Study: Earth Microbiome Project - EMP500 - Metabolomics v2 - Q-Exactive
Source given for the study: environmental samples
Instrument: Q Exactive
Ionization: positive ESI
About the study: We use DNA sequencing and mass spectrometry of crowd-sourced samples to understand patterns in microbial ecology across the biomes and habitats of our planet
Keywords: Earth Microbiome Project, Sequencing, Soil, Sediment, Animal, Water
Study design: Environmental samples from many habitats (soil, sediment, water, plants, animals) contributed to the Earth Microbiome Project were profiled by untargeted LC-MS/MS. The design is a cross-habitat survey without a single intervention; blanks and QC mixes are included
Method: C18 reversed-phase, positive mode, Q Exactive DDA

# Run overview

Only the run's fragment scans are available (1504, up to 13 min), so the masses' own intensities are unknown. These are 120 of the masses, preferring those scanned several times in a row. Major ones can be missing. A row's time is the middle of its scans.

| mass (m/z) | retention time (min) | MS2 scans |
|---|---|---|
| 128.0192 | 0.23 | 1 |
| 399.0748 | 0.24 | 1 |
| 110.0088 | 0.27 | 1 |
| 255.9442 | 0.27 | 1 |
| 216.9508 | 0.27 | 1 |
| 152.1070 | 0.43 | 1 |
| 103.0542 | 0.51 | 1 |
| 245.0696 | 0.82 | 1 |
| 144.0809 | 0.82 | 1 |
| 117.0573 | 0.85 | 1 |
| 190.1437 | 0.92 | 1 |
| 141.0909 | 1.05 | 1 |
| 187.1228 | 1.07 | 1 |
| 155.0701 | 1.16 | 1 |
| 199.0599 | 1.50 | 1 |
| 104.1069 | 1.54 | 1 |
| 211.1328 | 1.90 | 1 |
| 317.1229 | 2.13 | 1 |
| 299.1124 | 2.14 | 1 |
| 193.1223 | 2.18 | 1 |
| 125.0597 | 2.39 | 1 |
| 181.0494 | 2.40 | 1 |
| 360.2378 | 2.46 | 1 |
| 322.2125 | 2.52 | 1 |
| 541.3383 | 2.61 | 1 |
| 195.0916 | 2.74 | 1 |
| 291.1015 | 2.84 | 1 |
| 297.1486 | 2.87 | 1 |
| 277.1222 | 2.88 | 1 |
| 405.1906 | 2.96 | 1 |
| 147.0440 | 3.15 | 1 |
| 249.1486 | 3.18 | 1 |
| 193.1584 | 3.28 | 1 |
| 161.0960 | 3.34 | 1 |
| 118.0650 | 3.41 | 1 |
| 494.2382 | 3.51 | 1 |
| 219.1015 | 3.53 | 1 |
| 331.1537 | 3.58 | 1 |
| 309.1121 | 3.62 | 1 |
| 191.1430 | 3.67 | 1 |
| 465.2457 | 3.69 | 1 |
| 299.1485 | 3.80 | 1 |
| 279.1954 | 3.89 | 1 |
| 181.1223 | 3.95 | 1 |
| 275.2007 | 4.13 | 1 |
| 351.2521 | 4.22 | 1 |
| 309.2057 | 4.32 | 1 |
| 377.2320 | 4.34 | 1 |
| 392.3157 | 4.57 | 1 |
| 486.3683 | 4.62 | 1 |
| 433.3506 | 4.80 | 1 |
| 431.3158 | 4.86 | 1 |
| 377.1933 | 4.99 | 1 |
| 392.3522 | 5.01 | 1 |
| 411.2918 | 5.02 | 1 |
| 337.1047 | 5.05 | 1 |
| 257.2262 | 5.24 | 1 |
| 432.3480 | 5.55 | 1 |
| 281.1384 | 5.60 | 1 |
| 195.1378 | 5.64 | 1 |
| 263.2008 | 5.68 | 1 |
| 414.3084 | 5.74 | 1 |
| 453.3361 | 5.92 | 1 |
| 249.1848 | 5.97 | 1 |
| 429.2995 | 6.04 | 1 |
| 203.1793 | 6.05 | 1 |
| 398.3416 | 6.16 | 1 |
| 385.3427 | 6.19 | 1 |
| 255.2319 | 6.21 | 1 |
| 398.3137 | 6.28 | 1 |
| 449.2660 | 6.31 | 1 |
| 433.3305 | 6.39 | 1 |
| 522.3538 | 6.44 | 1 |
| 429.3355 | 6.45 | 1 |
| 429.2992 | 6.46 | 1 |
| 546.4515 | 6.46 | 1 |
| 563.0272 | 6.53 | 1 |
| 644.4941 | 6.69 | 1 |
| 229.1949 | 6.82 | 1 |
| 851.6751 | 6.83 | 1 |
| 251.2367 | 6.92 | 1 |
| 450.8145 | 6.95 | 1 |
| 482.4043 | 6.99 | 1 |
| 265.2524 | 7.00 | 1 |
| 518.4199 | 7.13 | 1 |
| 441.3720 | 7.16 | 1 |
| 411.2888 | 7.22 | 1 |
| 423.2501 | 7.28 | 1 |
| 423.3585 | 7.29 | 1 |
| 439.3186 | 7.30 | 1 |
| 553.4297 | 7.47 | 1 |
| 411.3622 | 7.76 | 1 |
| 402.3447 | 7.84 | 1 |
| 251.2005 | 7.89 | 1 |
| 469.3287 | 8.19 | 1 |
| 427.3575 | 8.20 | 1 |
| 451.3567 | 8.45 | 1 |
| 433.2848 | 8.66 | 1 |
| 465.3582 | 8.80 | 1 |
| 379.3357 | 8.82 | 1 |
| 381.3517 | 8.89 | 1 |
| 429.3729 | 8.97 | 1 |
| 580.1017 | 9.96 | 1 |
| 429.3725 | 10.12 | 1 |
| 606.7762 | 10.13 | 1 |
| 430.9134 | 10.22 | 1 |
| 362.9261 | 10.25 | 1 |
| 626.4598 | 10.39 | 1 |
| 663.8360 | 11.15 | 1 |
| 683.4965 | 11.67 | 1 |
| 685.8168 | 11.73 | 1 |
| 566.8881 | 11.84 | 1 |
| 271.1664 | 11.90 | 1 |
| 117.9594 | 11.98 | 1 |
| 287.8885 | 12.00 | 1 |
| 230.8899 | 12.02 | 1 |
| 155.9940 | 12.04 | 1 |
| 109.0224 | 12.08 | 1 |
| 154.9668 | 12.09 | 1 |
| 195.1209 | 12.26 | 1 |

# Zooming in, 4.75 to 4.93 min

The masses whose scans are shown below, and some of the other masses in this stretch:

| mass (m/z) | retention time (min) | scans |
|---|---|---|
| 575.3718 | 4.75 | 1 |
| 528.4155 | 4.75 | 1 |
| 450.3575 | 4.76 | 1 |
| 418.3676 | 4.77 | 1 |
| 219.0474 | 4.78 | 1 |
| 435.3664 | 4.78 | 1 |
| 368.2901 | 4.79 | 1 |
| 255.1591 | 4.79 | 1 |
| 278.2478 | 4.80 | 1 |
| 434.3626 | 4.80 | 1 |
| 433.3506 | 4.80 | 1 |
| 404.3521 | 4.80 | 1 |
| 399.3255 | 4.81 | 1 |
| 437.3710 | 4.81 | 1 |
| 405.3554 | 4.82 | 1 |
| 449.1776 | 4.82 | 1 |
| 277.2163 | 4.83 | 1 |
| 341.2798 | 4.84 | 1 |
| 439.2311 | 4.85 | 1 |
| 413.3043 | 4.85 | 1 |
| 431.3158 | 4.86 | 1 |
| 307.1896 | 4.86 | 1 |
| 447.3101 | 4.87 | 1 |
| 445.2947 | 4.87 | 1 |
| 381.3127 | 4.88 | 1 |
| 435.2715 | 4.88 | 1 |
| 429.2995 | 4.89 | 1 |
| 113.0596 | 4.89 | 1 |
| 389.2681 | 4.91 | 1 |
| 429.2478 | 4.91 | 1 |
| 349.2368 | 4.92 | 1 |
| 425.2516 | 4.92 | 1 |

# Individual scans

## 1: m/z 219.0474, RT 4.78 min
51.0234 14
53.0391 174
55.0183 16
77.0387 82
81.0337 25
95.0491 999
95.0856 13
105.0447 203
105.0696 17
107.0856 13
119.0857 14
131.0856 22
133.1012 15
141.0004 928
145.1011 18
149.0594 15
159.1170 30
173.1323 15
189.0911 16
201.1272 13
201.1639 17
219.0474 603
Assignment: Likely Diphenylsulfone, O=S(=O)(c1ccccc1)c1ccccc1 (C12H10O2S, [M+H]+).
Peak assignments: m/z 53.0391 C4H5+ (loss of C8H6O2S); m/z 77.0387 C6H5+ phenyl; m/z 95.0491 C6H7O+ (loss of C6H4OS); m/z 141.0004 C6H5O2S+ (*S(=O)(=O)c1ccccc1); m/z 219.0474 C12H11O2S+ (precursor)
Candidates for C12H10O2S [M+H]+, with the chance of each: Diphenylsulfone, O=S(=O)(c1ccccc1)c1ccccc1: 89%; none of these: 11%

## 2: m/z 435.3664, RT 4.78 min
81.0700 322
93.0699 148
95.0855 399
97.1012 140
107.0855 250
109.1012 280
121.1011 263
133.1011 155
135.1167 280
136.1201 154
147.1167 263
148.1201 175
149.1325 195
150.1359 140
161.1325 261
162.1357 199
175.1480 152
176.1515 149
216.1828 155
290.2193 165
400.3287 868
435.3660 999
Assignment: Composition C27H48NO3+; not identified further. The selected precursor is its M+1 isotope peak.

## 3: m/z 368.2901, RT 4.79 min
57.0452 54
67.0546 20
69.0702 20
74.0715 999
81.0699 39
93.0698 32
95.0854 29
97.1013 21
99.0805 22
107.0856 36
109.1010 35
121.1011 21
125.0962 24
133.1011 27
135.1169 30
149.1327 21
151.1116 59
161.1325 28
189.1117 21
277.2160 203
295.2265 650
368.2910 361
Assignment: Tentative composition C20H38N3O3+.
Peak assignments: m/z 57.0452 C2H5N2+; m/z 151.1116 C10H15O+; m/z 277.2160 C18H29O2+ (loss of C2H9N3O); m/z 295.2265 C18H31O3+ (loss of C2H7N3); m/z 368.2910 C20H38N3O3+ (precursor)
Candidates for C20H37N3O3 [M+H]+, with the chance of each: C=C(CCCO)C1CCC(C)(O)C2CCC(O)(CCNC(=N)NC)C2C1: 24%; none of these: 76%

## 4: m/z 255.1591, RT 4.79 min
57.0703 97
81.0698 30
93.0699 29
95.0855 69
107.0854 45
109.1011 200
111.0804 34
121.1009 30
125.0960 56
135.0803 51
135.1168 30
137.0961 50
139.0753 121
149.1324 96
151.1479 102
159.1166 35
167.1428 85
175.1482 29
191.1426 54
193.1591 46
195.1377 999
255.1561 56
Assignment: Composition C14H23O4+; not identified further.
Peak assignments: m/z 57.0703 C4H9+ (loss of C10H14O4); m/z 95.0855 C7H11+ (loss of C7H12O4); m/z 107.0854 C8H11+ (loss of C6H12O4); m/z 109.1011 C8H13+ (loss of C6H10O4); m/z 125.0960 C8H13O+ (loss of C6H10O3); m/z 135.0803 C9H11O+ (loss of C5H12O3); m/z 137.0961 C9H13O+ (loss of C5H10O3); m/z 139.0753 C8H11O2+ (loss of C6H12O2); m/z 149.1324 C11H17+ (loss of C3H6O4); m/z 151.1479 C11H19+ (loss of C3H4O4); m/z 167.1428 C11H19O+ (loss of C3H4O3); m/z 191.1426 C13H19O+ (loss of CH2O2 + H2O); m/z 193.1591 C13H21O+ (loss of CH2O3); m/z 195.1377 C12H19O2+ (loss of C2H4O2); m/z 255.1561 C14H23O4+ (precursor)

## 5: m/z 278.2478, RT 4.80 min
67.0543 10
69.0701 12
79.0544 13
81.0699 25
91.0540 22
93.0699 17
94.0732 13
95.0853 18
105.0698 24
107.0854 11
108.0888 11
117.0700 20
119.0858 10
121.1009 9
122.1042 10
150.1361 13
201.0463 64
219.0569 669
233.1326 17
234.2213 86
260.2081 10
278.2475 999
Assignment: Composition C18H32NO+; not identified further. A better scan would help confirm this.

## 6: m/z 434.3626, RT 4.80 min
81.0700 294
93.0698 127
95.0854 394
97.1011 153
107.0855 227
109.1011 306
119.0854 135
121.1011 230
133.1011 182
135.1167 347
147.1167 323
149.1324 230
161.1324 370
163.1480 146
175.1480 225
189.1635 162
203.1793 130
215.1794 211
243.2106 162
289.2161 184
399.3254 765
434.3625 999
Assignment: Composition C27H48NO3+; not identified further.
Peak assignments: m/z 81.0700 C6H9+; m/z 93.0698 C7H9+; m/z 95.0854 C7H11+; m/z 97.1011 C7H13+; m/z 107.0855 C8H11+; m/z 109.1011 C8H13+; m/z 119.0854 C9H11+; m/z 135.1167 C10H15+; m/z 147.1167 C11H15+; m/z 149.1324 C11H17+; m/z 161.1324 C12H17+; m/z 163.1480 C12H19+; m/z 175.1480 C13H19+; m/z 189.1635 C14H21+; m/z 203.1793 C15H23+; m/z 215.1794 C16H23+; m/z 243.2106 C18H27+ (loss of C9H21NO3); m/z 289.2161 C19H29O2+ (loss of C8H19NO); m/z 399.3254 C27H43O2+ (loss of H2O + NH3); m/z 434.3625 C27H48NO3+ (precursor)

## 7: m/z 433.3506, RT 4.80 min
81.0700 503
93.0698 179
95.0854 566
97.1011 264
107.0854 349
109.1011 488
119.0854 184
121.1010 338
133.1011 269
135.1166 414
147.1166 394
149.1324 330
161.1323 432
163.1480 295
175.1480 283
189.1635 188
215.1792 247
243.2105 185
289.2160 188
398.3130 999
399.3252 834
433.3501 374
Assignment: Precursor loses H2O + NH3 to 398.3130. Small ions: 163.1480 C12H19+, 161.1323 C12H17+, 149.1324 C11H17+, 147.1166 C11H15+, 135.1166 C10H15+, 119.0854 C9H11+, 109.1011 C8H13+, 107.0854 C8H11+, 97.1011 C7H13+, 95.0854 C7H11+, 93.0698 C7H9+, 81.0700 C6H9+.

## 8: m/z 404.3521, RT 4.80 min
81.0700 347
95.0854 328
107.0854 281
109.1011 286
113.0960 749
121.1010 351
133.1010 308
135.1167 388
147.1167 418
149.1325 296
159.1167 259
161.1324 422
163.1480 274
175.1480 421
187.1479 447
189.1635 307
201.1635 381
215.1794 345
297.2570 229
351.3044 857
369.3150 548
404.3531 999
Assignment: Tentative composition C26H46NO2+.
Peak assignments: m/z 81.0700 C6H9+; m/z 95.0854 C7H11+; m/z 107.0854 C8H11+; m/z 109.1011 C8H13+; m/z 113.0960 C7H13O+; m/z 135.1167 C10H15+; m/z 147.1167 C11H15+; m/z 149.1325 C11H17+; m/z 159.1167 C12H15+; m/z 161.1324 C12H17+; m/z 163.1480 C12H19+; m/z 175.1480 C13H19+; m/z 187.1479 C14H19+; m/z 189.1635 C14H21+; m/z 201.1635 C15H21+; m/z 215.1794 C16H23+ (loss of C10H23NO2); m/z 351.3044 C26H39+ (loss of 2 H2O + NH3); m/z 369.3150 C26H41O+ (loss of H2O + NH3); m/z 404.3531 C26H46NO2+ (precursor)

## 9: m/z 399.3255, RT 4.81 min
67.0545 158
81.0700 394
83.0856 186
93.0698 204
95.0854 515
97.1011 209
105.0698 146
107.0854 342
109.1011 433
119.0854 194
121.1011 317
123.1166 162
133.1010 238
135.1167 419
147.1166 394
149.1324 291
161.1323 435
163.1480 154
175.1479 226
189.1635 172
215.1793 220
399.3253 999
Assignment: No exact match. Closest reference: ChenoDeoxyCholic acid, CC(CCC(=O)O)C1CCC2C3C(O)CC4CC(O)CCC4(C)C3CCC12C ([M+H-2H2O]+ 357.2788), shifted by +42.0470 (+C3H6). That gives C27H43O2+.
Peak assignments: m/z 67.0545 C5H7+; m/z 81.0700 C6H9+; m/z 83.0856 C6H11+; m/z 93.0698 C7H9+; m/z 95.0854 C7H11+; m/z 97.1011 C7H13+; m/z 105.0698 C8H9+; m/z 107.0854 C8H11+; m/z 109.1011 C8H13+; m/z 119.0854 C9H11+; m/z 123.1166 C9H15+; m/z 135.1167 C10H15+; m/z 147.1166 C11H15+; m/z 149.1324 C11H17+; m/z 161.1323 C12H17+; m/z 163.1480 C12H19+; m/z 175.1479 C13H19+; m/z 189.1635 C14H21+; m/z 215.1793 C16H23+ (loss of C11H20O2); m/z 399.3253 C27H43O2+ (precursor)

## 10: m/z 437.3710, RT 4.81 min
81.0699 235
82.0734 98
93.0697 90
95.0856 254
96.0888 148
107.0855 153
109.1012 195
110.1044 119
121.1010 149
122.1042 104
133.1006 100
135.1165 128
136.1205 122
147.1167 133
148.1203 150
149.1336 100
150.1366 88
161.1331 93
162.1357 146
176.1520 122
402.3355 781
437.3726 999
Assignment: Small ions: 147.1167 C11H15+, 135.1165 C10H15+, 109.1012 C8H13+, 107.0855 C8H11+, 95.0856 C7H11+, 93.0697 C7H9+, 81.0699 C6H9+.

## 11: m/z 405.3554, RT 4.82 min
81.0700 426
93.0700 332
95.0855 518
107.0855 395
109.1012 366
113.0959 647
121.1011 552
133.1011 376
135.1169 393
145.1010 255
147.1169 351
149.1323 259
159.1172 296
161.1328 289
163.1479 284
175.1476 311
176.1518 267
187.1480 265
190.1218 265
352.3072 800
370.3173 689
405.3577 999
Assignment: Tentative composition C26H46NO2+. The selected precursor is its M+1 isotope peak.

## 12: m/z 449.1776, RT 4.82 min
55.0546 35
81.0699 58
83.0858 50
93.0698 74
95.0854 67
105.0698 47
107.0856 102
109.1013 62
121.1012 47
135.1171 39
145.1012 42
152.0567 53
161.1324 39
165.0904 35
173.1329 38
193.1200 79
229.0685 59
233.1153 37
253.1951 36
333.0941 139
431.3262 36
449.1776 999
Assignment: Tentative composition C21H30NaO9+.
Peak assignments: m/z 55.0546 C4H7+; m/z 81.0699 C6H9+; m/z 83.0858 C6H11+; m/z 93.0698 C7H9+; m/z 95.0854 C7H11+; m/z 105.0698 C8H9+; m/z 107.0856 C8H11+; m/z 109.1013 C8H13+; m/z 135.1171 C10H15+; m/z 145.1012 C11H13+; m/z 161.1324 C12H17+; m/z 165.0904 C10H13O2+; m/z 173.1329 C13H17+; m/z 193.1200 C10H18NaO2+; m/z 229.0685 C8H14NaO6+; m/z 233.1153 C12H18NaO3+; m/z 253.1951 C19H25+ (loss of C2H5NaO9); m/z 333.0941 C15H18NaO7+ (loss of C6H12O2); m/z 449.1776 C21H30NaO9+ (precursor)

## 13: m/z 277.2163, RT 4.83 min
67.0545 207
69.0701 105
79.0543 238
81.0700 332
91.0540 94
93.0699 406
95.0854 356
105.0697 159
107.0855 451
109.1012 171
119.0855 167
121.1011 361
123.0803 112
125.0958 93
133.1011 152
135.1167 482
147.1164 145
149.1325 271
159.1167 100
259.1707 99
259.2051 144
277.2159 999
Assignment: Composition C18H29O2+; not identified further.
Peak assignments: m/z 67.0545 C5H7+; m/z 69.0701 C5H9+; m/z 79.0543 C6H7+ (loss of C12H22O2); m/z 81.0700 C6H9+ (loss of C12H20O2); m/z 91.0540 C7H7+ (loss of C11H22O2); m/z 93.0699 C7H9+ (loss of C11H20O2); m/z 95.0854 C7H11+ (loss of C11H18O2); m/z 105.0697 C8H9+ (loss of C10H20O2); m/z 107.0855 C8H11+ (loss of C10H18O2); m/z 109.1012 C8H13+ (loss of C10H16O2); m/z 119.0855 C9H11+ (loss of C9H18O2); m/z 123.0803 C8H11O+ (loss of C10H18O); m/z 125.0958 C8H13O+ (loss of C10H16O); m/z 135.1167 C10H15+ (loss of C8H14O2); m/z 147.1164 C11H15+ (loss of C7H14O2); m/z 149.1325 C11H17+ (loss of C7H12O2); m/z 159.1167 C12H15+ (loss of C6H14O2); m/z 259.2051 C18H27O+ (loss of H2O); m/z 277.2159 C18H29O2+ (precursor)

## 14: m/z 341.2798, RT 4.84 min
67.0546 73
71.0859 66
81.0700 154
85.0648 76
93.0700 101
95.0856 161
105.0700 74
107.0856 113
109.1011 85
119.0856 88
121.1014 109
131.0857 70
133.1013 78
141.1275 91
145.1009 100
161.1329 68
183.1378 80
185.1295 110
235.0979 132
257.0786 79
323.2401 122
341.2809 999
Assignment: Tentative composition C19H37N2O3+. Another ion of the same compound would help confirm this.
Peak assignments: m/z 67.0546 C5H7+; m/z 71.0859 C5H11+; m/z 81.0700 C6H9+; m/z 85.0648 C5H9O+; m/z 93.0700 C7H9+; m/z 95.0856 C7H11+; m/z 105.0700 C8H9+; m/z 107.0856 C8H11+; m/z 109.1011 C8H13+; m/z 119.0856 C9H11+; m/z 131.0857 C10H11+; m/z 141.1275 C9H17O+; m/z 145.1009 C11H13+; m/z 161.1329 C12H17+; m/z 183.1378 C11H19O2+ (loss of C8H18N2O); m/z 341.2809 C19H37N2O3+ (precursor)

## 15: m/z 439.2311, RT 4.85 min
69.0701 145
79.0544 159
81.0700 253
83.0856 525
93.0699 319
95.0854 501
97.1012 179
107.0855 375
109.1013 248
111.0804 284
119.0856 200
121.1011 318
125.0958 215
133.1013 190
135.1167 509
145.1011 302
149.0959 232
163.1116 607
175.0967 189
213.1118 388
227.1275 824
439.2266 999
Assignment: Small ions: 163.1116 C11H15O+, 149.0959 C10H13O+, 145.1011 C11H13+, 135.1167 C10H15+, 125.0958 C8H13O+, 119.0856 C9H11+, 111.0804 C7H11O+, 109.1013 C8H13+, 107.0855 C8H11+, 97.1012 C7H13+, 95.0854 C7H11+, 93.0699 C7H9+, 83.0856 C6H11+, 81.0700 C6H9+, 79.0544 C6H7+, 69.0701 C5H9+. Tentative formulas, best first: C23H35O8+, score 0.33.

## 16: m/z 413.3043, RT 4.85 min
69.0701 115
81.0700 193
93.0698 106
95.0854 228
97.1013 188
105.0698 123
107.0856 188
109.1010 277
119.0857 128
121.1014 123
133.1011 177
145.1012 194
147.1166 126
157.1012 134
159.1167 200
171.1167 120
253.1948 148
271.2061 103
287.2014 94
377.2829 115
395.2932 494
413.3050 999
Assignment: Level 3: related to the [M+H-H2O]+ ion of 9-acetyl-17-hydroxy-10,14-dimethyl-20-oxahexacyclo[11.9.0.0<2,10>.0<4,9>.0<14, 19>.0<19,21>]docosane, CC(=O)C12CCCCC1CC1C3CC4OC45CC(O)CCC5(C)C3CCC12C, with +C2H4O (+44.0262 Da). That gives C27H41O3+. The scaffold is a hypothesis.
Peak assignments: m/z 81.0700 C6H9+; m/z 93.0698 C7H9+; m/z 95.0854 C7H11+; m/z 105.0698 C8H9+; m/z 107.0856 C8H11+; m/z 109.1010 C8H13+; m/z 119.0857 C9H11+; m/z 145.1012 C11H13+; m/z 147.1166 C11H15+; m/z 157.1012 C12H13+; m/z 159.1167 C12H15+; m/z 171.1167 C13H15+; m/z 271.2061 C19H27O+ (loss of C8H14O2); m/z 377.2829 C27H37O+ (loss of 2 H2O); m/z 395.2932 C27H39O2+ (loss of H2O); m/z 413.3050 C27H41O3+ (precursor)

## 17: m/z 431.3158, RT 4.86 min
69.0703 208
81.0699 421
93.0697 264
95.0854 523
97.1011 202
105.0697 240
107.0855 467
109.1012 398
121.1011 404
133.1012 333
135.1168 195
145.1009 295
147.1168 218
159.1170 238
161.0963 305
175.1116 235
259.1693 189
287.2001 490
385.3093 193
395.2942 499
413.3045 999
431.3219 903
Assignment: Level 3: related to the [M+H-H2O]+ ion of Deoxycholic acid, CC(CCC(=O)O)C1CCC2C3CCC4CC(O)CCC4(C)C3CC(O)C12C, with +C3H4O (+56.0262 Da). That gives C27H43O4+. The formula is firmer than the structure.
Peak assignments: m/z 69.0703 C5H9+; m/z 81.0699 C6H9+; m/z 93.0697 C7H9+; m/z 95.0854 C7H11+; m/z 105.0697 C8H9+; m/z 107.0855 C8H11+; m/z 109.1012 C8H13+; m/z 135.1168 C10H15+; m/z 145.1009 C11H13+; m/z 147.1168 C11H15+; m/z 159.1170 C12H15+; m/z 161.0963 C11H13O+; m/z 175.1116 C12H15O+; m/z 395.2942 C27H39O2+ (loss of 2 H2O); m/z 413.3045 C27H41O3+ (loss of H2O)

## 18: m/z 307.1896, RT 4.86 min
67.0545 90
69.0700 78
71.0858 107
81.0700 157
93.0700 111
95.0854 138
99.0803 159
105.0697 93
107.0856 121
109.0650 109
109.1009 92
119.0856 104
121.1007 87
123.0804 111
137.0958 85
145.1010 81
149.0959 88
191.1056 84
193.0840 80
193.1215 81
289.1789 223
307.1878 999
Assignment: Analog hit: FA 18:3;O2 | [M+H-H2O]+ | delta +13.9793 | +O -H2. Ion formula C18H27O4+. The scaffold is a hypothesis.
Peak assignments: m/z 67.0545 C5H7+; m/z 69.0700 C5H9+; m/z 81.0700 C6H9+; m/z 93.0700 C7H9+; m/z 95.0854 C7H11+; m/z 105.0697 C8H9+; m/z 107.0856 C8H11+; m/z 109.0650 C7H9O+ (loss of C11H18O3); m/z 109.1009 C8H13+ (loss of C10H14O4); m/z 119.0856 C9H11+ (loss of C9H16O4); m/z 123.0804 C8H11O+ (loss of C10H16O3); m/z 137.0958 C9H13O+ (loss of C9H14O3); m/z 145.1010 C11H13+ (loss of C7H14O4); m/z 149.0959 C10H13O+ (loss of C8H14O3); m/z 191.1056 C12H15O2+ (loss of C6H12O2); m/z 289.1789 C18H25O3+ (loss of H2O); m/z 307.1878 C18H27O4+ (precursor)

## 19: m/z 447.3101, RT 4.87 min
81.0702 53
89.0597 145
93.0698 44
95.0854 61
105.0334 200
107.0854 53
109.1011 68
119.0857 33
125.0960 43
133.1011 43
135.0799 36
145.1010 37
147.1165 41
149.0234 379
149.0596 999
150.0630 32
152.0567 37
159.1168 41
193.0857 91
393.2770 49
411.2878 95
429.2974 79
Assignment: Tentative composition C27H43O5+.
Peak assignments: m/z 81.0702 C6H9+; m/z 93.0698 C7H9+; m/z 95.0854 C7H11+; m/z 105.0334 C7H5O+; m/z 107.0854 C8H11+; m/z 109.1011 C8H13+; m/z 125.0960 C8H13O+; m/z 147.1165 C11H15+; m/z 149.0234 C8H5O3+; m/z 149.0596 C9H9O2+; m/z 159.1168 C12H15+; m/z 193.0857 C11H13O3+

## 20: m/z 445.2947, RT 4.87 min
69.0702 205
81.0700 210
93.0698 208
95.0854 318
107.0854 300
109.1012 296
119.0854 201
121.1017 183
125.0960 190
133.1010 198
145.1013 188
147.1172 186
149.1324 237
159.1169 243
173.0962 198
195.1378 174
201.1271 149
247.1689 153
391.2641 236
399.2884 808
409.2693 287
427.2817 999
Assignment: Composition C27H41O5+; not identified further.
Peak assignments: m/z 69.0702 C5H9+; m/z 81.0700 C6H9+; m/z 93.0698 C7H9+; m/z 95.0854 C7H11+; m/z 107.0854 C8H11+; m/z 109.1012 C8H13+; m/z 119.0854 C9H11+; m/z 125.0960 C8H13O+; m/z 145.1013 C11H13+; m/z 147.1172 C11H15+; m/z 149.1324 C11H17+; m/z 159.1169 C12H15+; m/z 173.0962 C12H13O+; m/z 195.1378 C12H19O2+; m/z 201.1271 C14H17O+; m/z 247.1689 C16H23O2+ (loss of C11H18O3); m/z 391.2641 C27H35O2+ (loss of 3 H2O); m/z 399.2884 C26H39O3+ (loss of CH2O2)

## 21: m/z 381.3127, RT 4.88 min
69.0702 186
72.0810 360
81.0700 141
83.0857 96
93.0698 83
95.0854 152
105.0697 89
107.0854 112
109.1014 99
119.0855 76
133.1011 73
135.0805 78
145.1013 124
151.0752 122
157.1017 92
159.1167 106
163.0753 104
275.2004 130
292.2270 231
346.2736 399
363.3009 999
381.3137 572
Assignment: Precursor loses H2O to 363.3009. Small ions: 159.1167 C12H15+, 145.1013 C11H13+, 135.0805 C9H11O+, 119.0855 C9H11+, 109.1014 C8H13+, 107.0854 C8H11+, 105.0697 C8H9+, 95.0854 C7H11+, 93.0698 C7H9+, 83.0857 C6H11+, 81.0700 C6H9+, 72.0810 C4H10N+, 69.0702 C5H9+.

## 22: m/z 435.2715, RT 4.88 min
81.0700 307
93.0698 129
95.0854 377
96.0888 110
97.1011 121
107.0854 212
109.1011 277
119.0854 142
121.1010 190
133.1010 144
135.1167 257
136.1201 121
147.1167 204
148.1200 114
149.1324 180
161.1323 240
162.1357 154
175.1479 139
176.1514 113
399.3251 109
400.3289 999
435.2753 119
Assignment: Likely formula C23H40O6 ([M+Na]+, ion C23H40NaO6+). Another ion of the same compound would help confirm this.
Peak assignments: m/z 81.0700 C6H9+; m/z 93.0698 C7H9+; m/z 95.0854 C7H11+; m/z 97.1011 C7H13+; m/z 107.0854 C8H11+; m/z 109.1011 C8H13+; m/z 119.0854 C9H11+; m/z 135.1167 C10H15+; m/z 147.1167 C11H15+; m/z 149.1324 C11H17+; m/z 161.1323 C12H17+; m/z 175.1479 C13H19+; m/z 435.2753 C23H40NaO6+ (precursor)

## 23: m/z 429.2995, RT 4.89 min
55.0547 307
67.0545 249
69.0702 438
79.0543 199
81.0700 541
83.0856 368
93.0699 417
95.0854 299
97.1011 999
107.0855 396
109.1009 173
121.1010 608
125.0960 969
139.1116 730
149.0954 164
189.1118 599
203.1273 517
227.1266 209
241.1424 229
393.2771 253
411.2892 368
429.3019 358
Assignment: Composition C27H41O4+; not identified further.
Peak assignments: m/z 55.0547 C4H7+; m/z 67.0545 C5H7+; m/z 69.0702 C5H9+; m/z 79.0543 C6H7+; m/z 81.0700 C6H9+; m/z 83.0856 C6H11+; m/z 93.0699 C7H9+; m/z 95.0854 C7H11+; m/z 97.1011 C7H13+; m/z 107.0855 C8H11+; m/z 109.1009 C8H13+; m/z 125.0960 C8H13O+; m/z 139.1116 C9H15O+; m/z 149.0954 C10H13O+; m/z 189.1118 C9H17O4+; m/z 203.1273 C10H19O4+; m/z 241.1424 C13H21O4+ (loss of C14H20); m/z 411.2892 C27H39O3+ (loss of H2O); m/z 429.3019 C27H41O4+ (precursor)

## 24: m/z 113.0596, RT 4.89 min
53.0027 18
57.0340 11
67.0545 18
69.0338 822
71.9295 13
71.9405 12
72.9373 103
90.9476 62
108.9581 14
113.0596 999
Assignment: Tentatively (Hydroxyethyl)methacrylate, C=C(C)C(=O)OCCO (C6H10O3, [M+H-H2O]+).
Peak assignments: m/z 69.0338 C4H5O+ (loss of C2H4O); m/z 113.0596 C6H9O2+ (precursor)
Candidates for C6H10O3 [M+H-H2O]+, with the chance of each: (Hydroxyethyl)methacrylate, C=C(C)C(=O)OCCO: 70%; none of these: 30%

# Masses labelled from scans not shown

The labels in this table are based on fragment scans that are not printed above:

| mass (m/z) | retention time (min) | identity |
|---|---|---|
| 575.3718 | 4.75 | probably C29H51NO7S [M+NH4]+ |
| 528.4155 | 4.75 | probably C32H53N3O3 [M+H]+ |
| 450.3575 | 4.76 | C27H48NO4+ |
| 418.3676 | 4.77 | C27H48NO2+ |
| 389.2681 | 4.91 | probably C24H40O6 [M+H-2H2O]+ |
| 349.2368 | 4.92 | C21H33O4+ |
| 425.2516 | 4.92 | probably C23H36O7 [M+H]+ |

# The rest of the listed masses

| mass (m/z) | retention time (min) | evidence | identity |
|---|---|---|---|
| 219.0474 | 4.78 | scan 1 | likely Diphenylsulfone, C12H10O2S [M+H]+, usually a lab contaminant |
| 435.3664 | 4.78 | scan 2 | perhaps an isotope peak of C27H48NO3+ |
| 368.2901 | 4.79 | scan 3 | tentatively C20H38N3O3+ |
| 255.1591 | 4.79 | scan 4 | C14H23O4+ |
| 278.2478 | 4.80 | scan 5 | probably C18H32NO+ |
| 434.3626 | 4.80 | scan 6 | C27H48NO3+ |
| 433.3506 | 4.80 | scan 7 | unlabelled |
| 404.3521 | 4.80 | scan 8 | tentatively C26H46NO2+ |
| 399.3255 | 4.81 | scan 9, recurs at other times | C27H43O2+ (perhaps background, or a peak's tail) |
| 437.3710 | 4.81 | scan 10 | unlabelled |
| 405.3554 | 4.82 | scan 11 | perhaps an isotope peak of C26H46NO2+ |
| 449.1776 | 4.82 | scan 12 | tentatively C21H30NaO9+ |
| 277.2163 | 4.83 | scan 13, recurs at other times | C18H29O2+ (perhaps background, or a peak's tail) |
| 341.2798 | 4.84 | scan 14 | tentatively C19H37N2O3+ |
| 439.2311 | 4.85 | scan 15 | unlabelled |
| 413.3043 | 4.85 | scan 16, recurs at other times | C27H41O3+ (perhaps background, or a peak's tail) |
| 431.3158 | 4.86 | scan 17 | C27H43O4+ |
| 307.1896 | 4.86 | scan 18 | C18H27O4+ |
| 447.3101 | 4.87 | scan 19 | tentatively C27H43O5+ |
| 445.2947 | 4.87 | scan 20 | C27H41O5+ |
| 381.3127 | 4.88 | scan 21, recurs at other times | unlabelled (perhaps background, or a peak's tail) |
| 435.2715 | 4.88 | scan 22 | probably C23H40O6 [M+Na]+ |
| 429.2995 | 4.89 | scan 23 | C27H41O4+ |
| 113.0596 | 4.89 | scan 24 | tentatively (Hydroxyethyl)methacrylate, C6H10O3 [M+H-H2O]+, usually a lab contaminant |
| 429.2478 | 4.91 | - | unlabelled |